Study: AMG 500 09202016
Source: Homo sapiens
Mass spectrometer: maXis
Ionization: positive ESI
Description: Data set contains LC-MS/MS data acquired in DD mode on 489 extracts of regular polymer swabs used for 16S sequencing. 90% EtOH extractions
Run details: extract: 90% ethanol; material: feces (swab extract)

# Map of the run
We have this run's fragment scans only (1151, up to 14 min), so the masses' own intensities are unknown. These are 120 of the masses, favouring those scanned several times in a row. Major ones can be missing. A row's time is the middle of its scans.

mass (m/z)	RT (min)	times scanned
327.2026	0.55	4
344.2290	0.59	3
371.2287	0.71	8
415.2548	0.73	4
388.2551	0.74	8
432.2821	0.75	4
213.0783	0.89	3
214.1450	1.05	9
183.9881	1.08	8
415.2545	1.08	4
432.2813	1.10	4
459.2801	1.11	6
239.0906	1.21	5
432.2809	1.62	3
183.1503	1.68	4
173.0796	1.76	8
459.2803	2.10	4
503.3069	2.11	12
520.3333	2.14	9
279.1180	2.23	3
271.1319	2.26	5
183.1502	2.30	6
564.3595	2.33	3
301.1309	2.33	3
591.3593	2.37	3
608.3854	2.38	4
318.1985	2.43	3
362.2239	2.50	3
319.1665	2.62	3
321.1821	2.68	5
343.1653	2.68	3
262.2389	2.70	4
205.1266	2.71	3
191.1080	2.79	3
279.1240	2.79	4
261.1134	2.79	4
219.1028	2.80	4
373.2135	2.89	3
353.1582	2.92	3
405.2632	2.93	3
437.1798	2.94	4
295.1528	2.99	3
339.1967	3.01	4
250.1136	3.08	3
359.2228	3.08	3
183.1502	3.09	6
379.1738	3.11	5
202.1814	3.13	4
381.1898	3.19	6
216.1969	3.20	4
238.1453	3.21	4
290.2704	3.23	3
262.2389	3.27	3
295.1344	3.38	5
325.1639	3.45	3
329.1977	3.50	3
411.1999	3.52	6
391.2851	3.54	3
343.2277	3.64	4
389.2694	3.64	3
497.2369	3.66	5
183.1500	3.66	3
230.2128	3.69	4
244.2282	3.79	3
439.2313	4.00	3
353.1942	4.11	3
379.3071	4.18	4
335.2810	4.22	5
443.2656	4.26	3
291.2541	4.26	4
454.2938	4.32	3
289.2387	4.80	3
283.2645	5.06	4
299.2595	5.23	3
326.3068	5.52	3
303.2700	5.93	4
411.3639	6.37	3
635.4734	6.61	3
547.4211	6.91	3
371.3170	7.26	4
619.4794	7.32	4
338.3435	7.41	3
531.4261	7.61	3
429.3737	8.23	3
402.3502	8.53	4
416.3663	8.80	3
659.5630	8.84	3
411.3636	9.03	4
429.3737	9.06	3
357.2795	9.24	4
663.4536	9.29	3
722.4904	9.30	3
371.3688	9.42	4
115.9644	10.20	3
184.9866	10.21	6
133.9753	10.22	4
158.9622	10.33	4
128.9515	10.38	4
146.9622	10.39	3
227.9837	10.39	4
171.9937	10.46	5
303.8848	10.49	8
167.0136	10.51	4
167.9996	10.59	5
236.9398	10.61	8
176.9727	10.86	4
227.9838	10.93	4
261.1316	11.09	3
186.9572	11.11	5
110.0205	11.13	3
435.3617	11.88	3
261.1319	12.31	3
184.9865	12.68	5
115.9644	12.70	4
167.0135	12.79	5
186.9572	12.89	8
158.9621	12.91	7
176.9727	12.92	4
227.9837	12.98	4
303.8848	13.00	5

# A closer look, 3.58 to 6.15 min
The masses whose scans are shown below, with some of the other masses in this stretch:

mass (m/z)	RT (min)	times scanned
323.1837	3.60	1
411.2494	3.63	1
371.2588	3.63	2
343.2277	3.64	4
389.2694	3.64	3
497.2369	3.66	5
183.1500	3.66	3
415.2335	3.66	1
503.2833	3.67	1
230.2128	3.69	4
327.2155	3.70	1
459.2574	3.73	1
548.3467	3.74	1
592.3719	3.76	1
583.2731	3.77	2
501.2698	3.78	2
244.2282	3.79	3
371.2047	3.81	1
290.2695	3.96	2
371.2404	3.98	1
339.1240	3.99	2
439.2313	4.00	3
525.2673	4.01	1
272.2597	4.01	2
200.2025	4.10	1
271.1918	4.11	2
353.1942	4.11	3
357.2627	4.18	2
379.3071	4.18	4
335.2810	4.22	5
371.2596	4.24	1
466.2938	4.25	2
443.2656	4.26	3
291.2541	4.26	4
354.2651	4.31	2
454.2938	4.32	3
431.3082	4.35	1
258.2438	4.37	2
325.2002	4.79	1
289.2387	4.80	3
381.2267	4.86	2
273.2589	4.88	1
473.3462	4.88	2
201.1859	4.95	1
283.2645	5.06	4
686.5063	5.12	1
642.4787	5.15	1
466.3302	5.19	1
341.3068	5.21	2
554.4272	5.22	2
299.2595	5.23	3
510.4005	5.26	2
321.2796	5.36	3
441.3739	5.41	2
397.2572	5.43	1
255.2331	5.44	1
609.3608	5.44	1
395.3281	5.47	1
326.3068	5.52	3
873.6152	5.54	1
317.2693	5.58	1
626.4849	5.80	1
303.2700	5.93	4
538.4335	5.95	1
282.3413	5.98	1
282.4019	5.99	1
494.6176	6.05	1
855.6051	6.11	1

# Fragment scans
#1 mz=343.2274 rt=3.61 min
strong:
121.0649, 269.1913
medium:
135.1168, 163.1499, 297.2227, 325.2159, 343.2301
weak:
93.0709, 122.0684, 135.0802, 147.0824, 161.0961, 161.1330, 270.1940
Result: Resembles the [M+H]+ spectrum of Boldenone (CC12C=CC(=O)C=C1CCC1C2CCC2(C)C(O)CCC12, m/z 287.2006); the precursor differs by +C3H4O. That gives C22H30O3 ([M+H]+). The scaffold is a hypothesis.
Assigned peaks:
- 93.0709 = C7H9+
- 121.0649 = C8H9O+
- 135.0802 = C9H11O+
- 135.1168 = C10H15+
- 161.0961 = C11H13O+ (C11H18O2 lost)
- 161.1330 = C12H17+ (C10H14O3 lost)
- 269.1913 = C19H25O+ (C3H6O2 lost)
- 325.2159 = C22H29O2+ (H2O lost)
- 343.2301 = precursor

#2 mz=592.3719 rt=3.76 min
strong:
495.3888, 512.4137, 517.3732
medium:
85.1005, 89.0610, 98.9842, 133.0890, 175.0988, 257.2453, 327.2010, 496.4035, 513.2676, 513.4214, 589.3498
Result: Best ion formula, uncertain: C26H58NO11S+. Another ion of the same compound would help confirm this.

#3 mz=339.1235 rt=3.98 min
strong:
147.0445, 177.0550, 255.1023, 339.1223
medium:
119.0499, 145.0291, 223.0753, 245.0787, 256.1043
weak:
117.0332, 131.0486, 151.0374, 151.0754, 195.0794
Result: C20H18O5, seen as [M+H]+. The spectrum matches Demethoxycurcumin, COc1cc(C=CC(=O)CC(=O)C=Cc2ccc(O)cc2)ccc1O (MSI level 2).
Assigned peaks:
- 119.0499 = C8H7O+
- 131.0486 = C9H7O+
- 145.0291 = C9H5O2+ (C11H14O3 lost)
- 147.0445 = C9H7O2+ coumaroyl acylium
- 151.0754 = C9H11O2+ (C11H8O3 lost)
- 177.0550 = C10H9O3+ feruloyl acylium
- 195.0794 = C14H11O+ (C6H8O4 lost)
- 223.0753 = C15H11O2+ (C5H8O3 lost)
- 255.1023 = C16H15O3+ (C4H4O2 lost)
- 339.1223 = precursor

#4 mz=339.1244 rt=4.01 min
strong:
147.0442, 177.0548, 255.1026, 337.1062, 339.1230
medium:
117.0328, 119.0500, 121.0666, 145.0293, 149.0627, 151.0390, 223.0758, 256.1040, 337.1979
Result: Formula C20H18O5, ion [M+H]+. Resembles Demethoxycurcumin (COc1cc(C=CC(=O)CC(=O)C=Cc2ccc(O)cc2)ccc1O) but not peak for peak; possibly an isomer.
Assigned peaks:
- 117.0328 = C8H5O+
- 119.0500 = C8H7O+
- 145.0293 = C9H5O2+ (C11H14O3 lost)
- 147.0442 = C9H7O2+ (C11H12O3 lost)
- 151.0390 = C8H7O3+ (C12H12O2 lost)
- 177.0548 = C10H9O3+ (C10H10O2 lost)
- 223.0758 = C15H11O2+ (C5H8O3 lost)
- 255.1026 = C16H15O3+ (C4H4O2 lost)
- 339.1230 = precursor

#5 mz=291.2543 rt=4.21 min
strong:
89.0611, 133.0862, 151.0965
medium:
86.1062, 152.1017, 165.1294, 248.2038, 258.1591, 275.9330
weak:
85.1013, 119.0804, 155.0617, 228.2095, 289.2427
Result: Ion C16H35O4+, likely [M+H]+ of C16H34O4; structure open. Estimated probability 0.92. Likely class: Organooxygen compounds.
Assigned peaks:
- 85.1013 = C6H13+
- 151.0965 = C6H15O4+ (C10H20 lost)

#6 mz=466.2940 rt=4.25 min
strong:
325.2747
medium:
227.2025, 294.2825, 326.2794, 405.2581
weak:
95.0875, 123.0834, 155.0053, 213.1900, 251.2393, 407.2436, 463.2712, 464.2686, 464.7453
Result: LPE 17:1, C22H44NO7P, [M+H]+; lysophosphatidylethanolamine by its class-specific fragments.
Assigned peaks:
- 227.2025 = C14H27O2+
- 251.2393 = C17H31O+
- 294.2825 = C19H36NO+ (C3H9O6P lost)
- 325.2747 = C20H37O3+ (C2H8NO4P lost)

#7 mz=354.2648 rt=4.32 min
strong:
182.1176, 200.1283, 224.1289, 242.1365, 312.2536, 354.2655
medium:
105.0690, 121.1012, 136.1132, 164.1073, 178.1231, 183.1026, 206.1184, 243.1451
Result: Ion formula C20H36NO4+; adduct and structure open. Estimated probability 0.94.
Assigned peaks:
- 105.0690 = C8H9+
- 121.1012 = C9H13+
- 136.1132 = C9H14N+
- 164.1073 = C10H14NO+ (C10H22O3 lost)
- 178.1231 = C11H16NO+ (C9H20O3 lost)
- 182.1176 = C10H16NO2+ (C10H20O2 lost)
- 183.1026 = C10H15O3+ (C10H21NO lost)
- 200.1283 = C10H18NO3+ (C10H18O lost)
- 224.1289 = C12H18NO3+ (C8H18O lost)
- 312.2536 = C18H34NO3+ (C2H2O lost)
- 354.2655 = precursor

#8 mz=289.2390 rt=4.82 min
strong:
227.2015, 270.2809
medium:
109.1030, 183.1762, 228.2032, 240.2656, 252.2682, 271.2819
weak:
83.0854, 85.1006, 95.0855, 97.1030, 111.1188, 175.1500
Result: Best ion formula, uncertain: C16H33O4+. A better scan would help confirm this.

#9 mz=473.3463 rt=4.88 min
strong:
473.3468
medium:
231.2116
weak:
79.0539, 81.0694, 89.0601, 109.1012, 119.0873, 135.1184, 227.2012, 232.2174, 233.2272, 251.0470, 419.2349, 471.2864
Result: Ion C24H50NaO7+, likely [M+Na]+ of C24H50O7; structure open. A better scan would help confirm this. Estimated probability 0.77.
Assigned peaks:
- 79.0539 = C6H7+
- 81.0694 = C6H9+
- 109.1012 = C8H13+
- 135.1184 = C10H15+
- 227.2012 = C14H27O2+
- 231.2116 = C17H27+
- 233.2272 = C17H29+
- 473.3468 = precursor
Structure candidates for C24H50O7 [M+Na]+, most likely first:
- Hexaethylene glycol monododecyl ether, CCCCCCCCCCCCOCCOCCOCCOCCOCCOCCO, p=0.33
- something else, p=0.67

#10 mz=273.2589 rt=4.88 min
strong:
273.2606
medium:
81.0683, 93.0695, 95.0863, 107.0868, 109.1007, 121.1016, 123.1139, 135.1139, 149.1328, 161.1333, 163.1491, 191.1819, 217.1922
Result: Ion formula C20H33+; adduct and structure open.

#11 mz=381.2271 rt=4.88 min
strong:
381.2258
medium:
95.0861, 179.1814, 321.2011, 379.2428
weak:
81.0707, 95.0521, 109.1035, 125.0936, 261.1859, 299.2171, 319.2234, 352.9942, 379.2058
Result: Low-mass fragments fit 95.0861 C7H11+, 81.0707 C6H9+.

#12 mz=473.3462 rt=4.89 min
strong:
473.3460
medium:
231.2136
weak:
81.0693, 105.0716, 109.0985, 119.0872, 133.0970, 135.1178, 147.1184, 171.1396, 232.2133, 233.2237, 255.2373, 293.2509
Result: Best ion formula, uncertain: C24H50NaO7+. A better scan would help confirm this.

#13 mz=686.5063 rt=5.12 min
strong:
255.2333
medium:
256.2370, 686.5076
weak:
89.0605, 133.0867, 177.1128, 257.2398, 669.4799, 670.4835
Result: Tentatively CCCCCCCCCCCCCC(=O)OCCOCCOCCOCCOCCOCCOCCOCCOCCOCCO or a related isomer (C34H68O12, [M+NH4]+). Estimated probability 0.62.
Assigned peaks:
- 89.0605 = C4H9O2+
- 133.0867 = C6H13O3+
- 255.2333 = C16H31O2+
- 669.4799 = C34H69O12+ (NH3 lost)
- 686.5076 = precursor

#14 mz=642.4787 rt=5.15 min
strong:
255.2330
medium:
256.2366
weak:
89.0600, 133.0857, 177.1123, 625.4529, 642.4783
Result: Likely CCCCCCCCCCCCCC(=O)OCCOCCOCCOCCOCCOCCOCCOCCOCCO or a close isomer (C32H64O11, [M+NH4]+). Estimated probability 0.73.
Assigned peaks:
- 133.0857 = C6H13O3+
- 255.2330 = C16H31O2+
- 625.4529 = C32H65O11+ (NH3 lost)
- 642.4783 = precursor

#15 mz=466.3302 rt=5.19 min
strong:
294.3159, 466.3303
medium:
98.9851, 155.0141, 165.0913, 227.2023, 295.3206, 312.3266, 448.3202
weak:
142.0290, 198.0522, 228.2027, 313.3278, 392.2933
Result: Ion C23H49NO6P+, likely [M+H]+ of C23H48NO6P; structure open. Estimated probability 0.93.
Assigned peaks:
- 98.9851 = H4O4P+
- 165.0913 = C10H13O2+
- 198.0522 = C5H13NO5P+
- 227.2023 = C14H27O2+
- 294.3159 = C20H40N+ (C3H9O6P lost)
- 312.3266 = C20H42NO+ (C3H7O5P lost)
- 392.2933 = C20H43NO4P+ (C3H6O2 lost)
- 448.3202 = C23H47NO5P+ (H2O lost)
- 466.3303 = precursor

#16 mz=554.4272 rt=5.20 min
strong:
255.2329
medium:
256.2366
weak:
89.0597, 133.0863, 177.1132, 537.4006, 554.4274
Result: Likely CCCCCCCCCCCCCC(=O)OCCOCCOCCOCCOCCOCCOCCO or a close isomer (C28H56O9, [M+NH4]+). Estimated probability 0.74.
Assigned peaks:
- 255.2329 = C16H31O2+
- 537.4006 = C28H57O9+ (NH3 lost)
- 554.4274 = precursor

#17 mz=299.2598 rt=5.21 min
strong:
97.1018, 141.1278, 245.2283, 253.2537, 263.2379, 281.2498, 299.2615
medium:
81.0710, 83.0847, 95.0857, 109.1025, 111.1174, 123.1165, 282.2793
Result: Ion formula C18H35O3+; adduct and structure open. A better scan would help confirm this. Estimated probability 0.96.
Assigned peaks:
- 81.0710 = C6H9+
- 83.0847 = C6H11+
- 95.0857 = C7H11+
- 97.1018 = C7H13+
- 109.1025 = C8H13+ (C10H22O3 lost)
- 111.1174 = C8H15+ (C10H20O3 lost)
- 123.1165 = C9H15+ (C9H20O3 lost)
- 141.1278 = C9H17O+ (C9H18O2 lost)
- 245.2283 = C18H29+ (3 H2O lost)
- 253.2537 = C17H33O+ (CH2O2 lost)
- 263.2379 = C18H31O+ (2 H2O lost)
- 281.2498 = C18H33O2+ (H2O lost)
- 299.2615 = precursor

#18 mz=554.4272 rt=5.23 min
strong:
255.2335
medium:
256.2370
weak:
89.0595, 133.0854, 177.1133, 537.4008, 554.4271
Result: Likely CCCCCCCCCCCCCC(=O)OCCOCCOCCOCCOCCOCCOCCO or a close isomer (C28H56O9, [M+NH4]+). Estimated probability 0.74.
Assigned peaks:
- 255.2335 = C16H31O2+
- 537.4008 = C28H57O9+ (NH3 lost)
- 554.4271 = precursor

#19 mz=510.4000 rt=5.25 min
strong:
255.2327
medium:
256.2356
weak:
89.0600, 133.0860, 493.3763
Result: Tentatively CCCCCCCCCCCCCC(=O)OCCOCCOCCOCCOCCOCCO or a related isomer (C26H52O8, [M+NH4]+). Estimated probability 0.60.
Assigned peaks:
- 255.2327 = C16H31O2+

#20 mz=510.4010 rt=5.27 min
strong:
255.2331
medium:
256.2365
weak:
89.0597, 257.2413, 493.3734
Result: Tentatively CCCCCCCCCCCCCC(=O)OCCOCCOCCOCCOCCOCCO or a related isomer (C26H52O8, [M+NH4]+). Estimated probability 0.60. Likely class: Fatty Acyls.
Assigned peaks:
- 255.2331 = C16H31O2+

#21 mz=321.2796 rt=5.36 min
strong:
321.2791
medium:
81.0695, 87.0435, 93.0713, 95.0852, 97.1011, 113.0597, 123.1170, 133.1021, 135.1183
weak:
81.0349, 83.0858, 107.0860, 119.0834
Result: Tentatively the lipid FA 21:3 (C21H36O2, [M+H]+). Estimated probability 0.55.
Assigned peaks:
- 81.0349 = C5H5O+
- 81.0695 = C6H9+
- 83.0858 = C6H11+
- 87.0435 = C4H7O2+
- 93.0713 = C7H9+
- 95.0852 = C7H11+
- 97.1011 = C7H13+
- 107.0860 = C8H11+
- 113.0597 = C6H9O2+
- 123.1170 = C9H15+ (C12H22O2 lost)
- 133.1021 = C10H13+ (C11H24O2 lost)
- 135.1183 = C10H15+ (C11H22O2 lost)
- 321.2791 = precursor

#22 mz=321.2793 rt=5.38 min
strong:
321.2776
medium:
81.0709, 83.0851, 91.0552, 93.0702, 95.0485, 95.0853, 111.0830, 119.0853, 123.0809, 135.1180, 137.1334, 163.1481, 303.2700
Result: Ion C21H37O2+, likely [M+H]+ of C21H36O2; structure open. Estimated probability 0.84.
Assigned peaks:
- 81.0709 = C6H9+
- 83.0851 = C6H11+
- 91.0552 = C7H7+
- 93.0702 = C7H9+
- 95.0485 = C6H7O+
- 95.0853 = C7H11+
- 119.0853 = C9H11+
- 123.0809 = C8H11O+ (C13H26O lost)
- 135.1180 = C10H15+ (C11H22O2 lost)
- 137.1334 = C10H17+ (C11H20O2 lost)
- 163.1481 = C12H19+ (C9H18O2 lost)
- 303.2700 = C21H35O+ (H2O lost)
- 321.2776 = precursor

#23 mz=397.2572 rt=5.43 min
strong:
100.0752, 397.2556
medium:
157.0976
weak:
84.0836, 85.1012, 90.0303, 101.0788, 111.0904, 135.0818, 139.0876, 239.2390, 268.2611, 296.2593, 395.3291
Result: Best ion formula, uncertain: C20H38NaO6+. Another ion of the same compound would help confirm this.

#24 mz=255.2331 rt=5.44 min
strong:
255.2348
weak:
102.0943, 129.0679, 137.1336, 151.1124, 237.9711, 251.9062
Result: Best ion formula, uncertain: C16H31O2+. A better scan would help confirm this.

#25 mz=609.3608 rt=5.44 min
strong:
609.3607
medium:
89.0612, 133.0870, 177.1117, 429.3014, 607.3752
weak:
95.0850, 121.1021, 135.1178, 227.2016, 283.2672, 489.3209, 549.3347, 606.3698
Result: Low-mass fragments fit 135.1178 C10H15+, 121.1021 C9H13+, 89.0612 C4H9O2+. Possible markers: 89.0612 (polyethylene glycol unit).

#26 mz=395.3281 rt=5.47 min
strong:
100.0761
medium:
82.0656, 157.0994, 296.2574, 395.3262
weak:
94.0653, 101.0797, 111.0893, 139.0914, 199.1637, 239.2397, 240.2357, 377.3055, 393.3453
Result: Low-mass fragments fit 82.0656 C5H8N+. Ranked ion formulas (unconfirmed): C23H43N2O3+, score 0.17.

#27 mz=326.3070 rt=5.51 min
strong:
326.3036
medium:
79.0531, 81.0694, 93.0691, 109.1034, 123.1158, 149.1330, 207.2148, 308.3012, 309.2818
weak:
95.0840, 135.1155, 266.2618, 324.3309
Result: Ion formula C20H40NO2+; adduct and structure open.

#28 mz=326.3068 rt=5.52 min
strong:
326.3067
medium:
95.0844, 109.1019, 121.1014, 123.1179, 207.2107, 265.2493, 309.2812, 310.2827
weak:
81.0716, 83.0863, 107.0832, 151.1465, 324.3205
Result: Ion C20H40NO2+, likely [M+H]+ of C20H39NO2; structure open. Estimated probability 0.79.
Assigned peaks:
- 83.0863 = C6H11+
- 95.0844 = C7H11+
- 109.1019 = C8H13+
- 121.1014 = C9H13+
- 123.1179 = C9H15+
- 207.2107 = C15H27+ (C5H13NO2 lost)
- 309.2812 = C20H37O2+ (NH3 lost)
- 326.3067 = precursor

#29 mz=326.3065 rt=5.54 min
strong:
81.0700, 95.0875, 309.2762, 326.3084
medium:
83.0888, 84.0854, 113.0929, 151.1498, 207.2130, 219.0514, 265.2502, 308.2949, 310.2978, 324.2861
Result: Ion C20H40NO2+, likely [M+H]+ of C20H39NO2; structure open.

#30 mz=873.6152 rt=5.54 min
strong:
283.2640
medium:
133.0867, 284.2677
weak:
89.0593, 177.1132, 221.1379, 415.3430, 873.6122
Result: Tentatively CCCCCCCCCCCCCCCC(=O)OCCOCCOCCOCCOCCOCCOCCOCCOCCOCCOCCOCCOCCOCCO or a related isomer (C44H88O16, [M+H]+). Estimated probability 0.62.
Assigned peaks:
- 89.0593 = C4H9O2+
- 133.0867 = C6H13O3+
- 177.1132 = C8H17O4+
- 283.2640 = C18H35O2+
- 873.6122 = precursor

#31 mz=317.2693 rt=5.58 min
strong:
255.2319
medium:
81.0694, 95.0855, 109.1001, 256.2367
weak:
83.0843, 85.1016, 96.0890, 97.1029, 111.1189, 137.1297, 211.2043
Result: Likely 2-(2-hydroxyethoxy)ethyl tetradecanoate, CCCCCCCCCCCCCC(=O)OCCOCCO or a close isomer (C18H36O4, [M+H]+). A better scan would help confirm this. Estimated probability 0.70.
Assigned peaks:
- 81.0694 = C6H9+
- 95.0855 = C7H11+
- 109.1001 = C8H13+
- 255.2319 = C16H31O2+ (C2H6O2 lost)

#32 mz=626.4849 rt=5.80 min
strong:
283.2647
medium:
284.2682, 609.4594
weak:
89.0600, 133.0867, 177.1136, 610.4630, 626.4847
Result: Tentatively CCCCCCCCCCCCCCCC(=O)OCCOCCOCCOCCOCCOCCOCCOCCO or a related isomer (C32H64O10, [M+NH4]+). Estimated probability 0.69.
Assigned peaks:
- 89.0600 = C4H9O2+
- 133.0867 = C6H13O3+
- 283.2647 = C18H35O2+
- 609.4594 = C32H65O10+ (NH3 lost)
- 626.4847 = precursor

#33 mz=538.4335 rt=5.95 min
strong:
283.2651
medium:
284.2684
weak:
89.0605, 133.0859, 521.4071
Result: Likely CCCCCCCCCCCCCCCC(=O)OCCOCCOCCOCCOCCOCCO or a close isomer (C28H56O8, [M+NH4]+). Estimated probability 0.72.
Assigned peaks:
- 283.2651 = C18H35O2+

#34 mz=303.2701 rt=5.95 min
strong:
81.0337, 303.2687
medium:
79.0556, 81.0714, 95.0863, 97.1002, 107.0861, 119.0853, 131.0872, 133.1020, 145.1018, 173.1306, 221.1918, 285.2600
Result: Ion formula C21H35O+; adduct and structure open. A better scan would help confirm this. Estimated probability 0.93.
Assigned peaks:
- 79.0556 = C6H7+
- 81.0337 = C5H5O+
- 81.0714 = C6H9+
- 95.0863 = C7H11+
- 97.1002 = C7H13+
- 107.0861 = C8H11+ (C13H24O lost)
- 119.0853 = C9H11+ (C12H24O lost)
- 131.0872 = C10H11+ (C11H24O lost)
- 133.1020 = C10H13+ (C11H22O lost)
- 145.1018 = C11H13+ (C10H22O lost)
- 221.1918 = C15H25O+ (C6H10 lost)
- 285.2600 = C21H33+ (H2O lost)
- 303.2687 = precursor

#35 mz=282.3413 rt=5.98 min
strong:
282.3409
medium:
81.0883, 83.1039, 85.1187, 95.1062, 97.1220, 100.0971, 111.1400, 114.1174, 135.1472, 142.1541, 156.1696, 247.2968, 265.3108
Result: Unassigned.

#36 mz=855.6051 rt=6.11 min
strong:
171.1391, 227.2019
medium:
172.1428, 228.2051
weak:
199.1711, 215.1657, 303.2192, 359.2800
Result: Likely CCCCCCCCCCCC(=O)OCCOCCOCCOCCOCCOCCOCCOCCOCCOCCOCCOCCOC(=O)CCCCCCC or a close isomer (C44H86O15, [M+H]+). Estimated probability 0.72.
Assigned peaks:
- 171.1391 = C10H19O2+
- 199.1711 = C12H23O2+
- 227.2019 = C14H27O2+

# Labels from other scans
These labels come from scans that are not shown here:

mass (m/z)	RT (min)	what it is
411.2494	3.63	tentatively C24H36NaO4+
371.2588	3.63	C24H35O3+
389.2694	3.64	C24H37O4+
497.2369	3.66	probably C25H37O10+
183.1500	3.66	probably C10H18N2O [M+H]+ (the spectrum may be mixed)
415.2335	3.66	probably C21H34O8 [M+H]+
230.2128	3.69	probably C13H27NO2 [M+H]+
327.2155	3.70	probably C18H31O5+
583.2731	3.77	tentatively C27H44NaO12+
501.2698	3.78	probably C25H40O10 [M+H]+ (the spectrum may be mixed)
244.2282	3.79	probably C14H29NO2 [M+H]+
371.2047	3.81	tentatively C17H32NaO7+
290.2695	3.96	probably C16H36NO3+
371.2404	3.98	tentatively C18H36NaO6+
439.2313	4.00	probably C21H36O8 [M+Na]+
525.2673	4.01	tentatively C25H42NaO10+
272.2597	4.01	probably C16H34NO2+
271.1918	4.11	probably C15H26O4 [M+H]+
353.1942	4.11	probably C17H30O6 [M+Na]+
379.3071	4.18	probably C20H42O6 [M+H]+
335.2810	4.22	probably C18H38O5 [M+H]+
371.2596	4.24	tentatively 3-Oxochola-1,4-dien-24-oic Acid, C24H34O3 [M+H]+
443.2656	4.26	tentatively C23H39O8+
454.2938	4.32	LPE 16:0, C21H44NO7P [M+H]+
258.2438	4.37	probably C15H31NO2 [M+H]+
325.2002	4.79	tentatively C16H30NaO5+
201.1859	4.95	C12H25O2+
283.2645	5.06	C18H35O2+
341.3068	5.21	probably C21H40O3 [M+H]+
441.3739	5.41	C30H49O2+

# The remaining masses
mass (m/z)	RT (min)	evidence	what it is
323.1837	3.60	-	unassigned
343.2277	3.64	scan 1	probably C22H30O3 [M+H]+
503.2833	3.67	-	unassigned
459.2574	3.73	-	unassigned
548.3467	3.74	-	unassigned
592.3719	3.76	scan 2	tentatively C26H58NO11S+
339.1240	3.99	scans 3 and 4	putatively Demethoxycurcumin, C20H18O5 [M+H]+
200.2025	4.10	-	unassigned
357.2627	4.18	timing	probably [M+Na]+ of the molecule that gives 335.2810 (C18H38O5)
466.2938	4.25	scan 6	LPE 17:1, C22H44NO7P [M+H]+
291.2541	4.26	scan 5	probably C16H34O4 [M+H]+
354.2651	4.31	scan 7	C20H36NO4+
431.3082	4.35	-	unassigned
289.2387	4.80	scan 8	tentatively C16H33O4+
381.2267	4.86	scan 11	unassigned
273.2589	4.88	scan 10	probably C20H33+
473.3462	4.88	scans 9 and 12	probably C24H50O7 [M+Na]+
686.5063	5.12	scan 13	tentatively CCCCCCCCCCCCCC(=O)OCCOCCOCCOCCOCCOCCOCCOCCOCCOCCO or an isomer, C34H68O12 [M+NH4]+, usually a lab contaminant
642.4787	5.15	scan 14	likely CCCCCCCCCCCCCC(=O)OCCOCCOCCOCCOCCOCCOCCOCCOCCO or an isomer, C32H64O11 [M+NH4]+, usually a lab contaminant
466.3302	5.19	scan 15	probably C23H48NO6P [M+H]+
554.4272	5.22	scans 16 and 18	likely CCCCCCCCCCCCCC(=O)OCCOCCOCCOCCOCCOCCOCCO or an isomer, C28H56O9 [M+NH4]+, usually a lab contaminant
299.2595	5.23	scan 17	probably C18H35O3+
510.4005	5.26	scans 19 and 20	tentatively CCCCCCCCCCCCCC(=O)OCCOCCOCCOCCOCCOCCO or an isomer, C26H52O8 [M+NH4]+, usually a lab contaminant
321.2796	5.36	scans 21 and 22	tentatively FA 21:3, C21H36O2 [M+H]+
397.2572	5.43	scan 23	tentatively C20H38NaO6+
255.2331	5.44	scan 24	tentatively C16H31O2+
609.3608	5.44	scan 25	unassigned
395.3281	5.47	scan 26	unassigned
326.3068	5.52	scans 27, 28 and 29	probably C20H39NO2 [M+H]+
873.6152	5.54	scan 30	tentatively CCCCCCCCCCCCCCCC(=O)OCCOCCOCCOCCOCCOCCOCCOCCOCCOCCOCCOCCOCCOCCO or an isomer, C44H88O16 [M+H]+, usually a lab contaminant
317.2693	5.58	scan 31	likely 2-(2-hydroxyethoxy)ethyl tetradecanoate or an isomer, C18H36O4 [M+H]+, usually a lab contaminant
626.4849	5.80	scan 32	tentatively CCCCCCCCCCCCCCCC(=O)OCCOCCOCCOCCOCCOCCOCCOCCO or an isomer, C32H64O10 [M+NH4]+, usually a lab contaminant
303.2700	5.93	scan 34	probably C21H35O+
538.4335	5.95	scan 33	likely CCCCCCCCCCCCCCCC(=O)OCCOCCOCCOCCOCCOCCO or an isomer, C28H56O8 [M+NH4]+, usually a lab contaminant
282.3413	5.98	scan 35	unassigned
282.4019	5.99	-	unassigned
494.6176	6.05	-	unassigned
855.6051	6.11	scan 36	likely CCCCCCCCCCCC(=O)OCCOCCOCCOCCOCCOCCOCCOCCOCCOCCOCCOCCOC(=O)CCCCCCC or an isomer, C44H86O15 [M+H]+, usually a lab contaminant

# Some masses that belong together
- At 4.22 min, 2 masses probably come from one molecule, C18H38O5: 335.2810 [M+H]+ and 357.2627 [M+Na]+.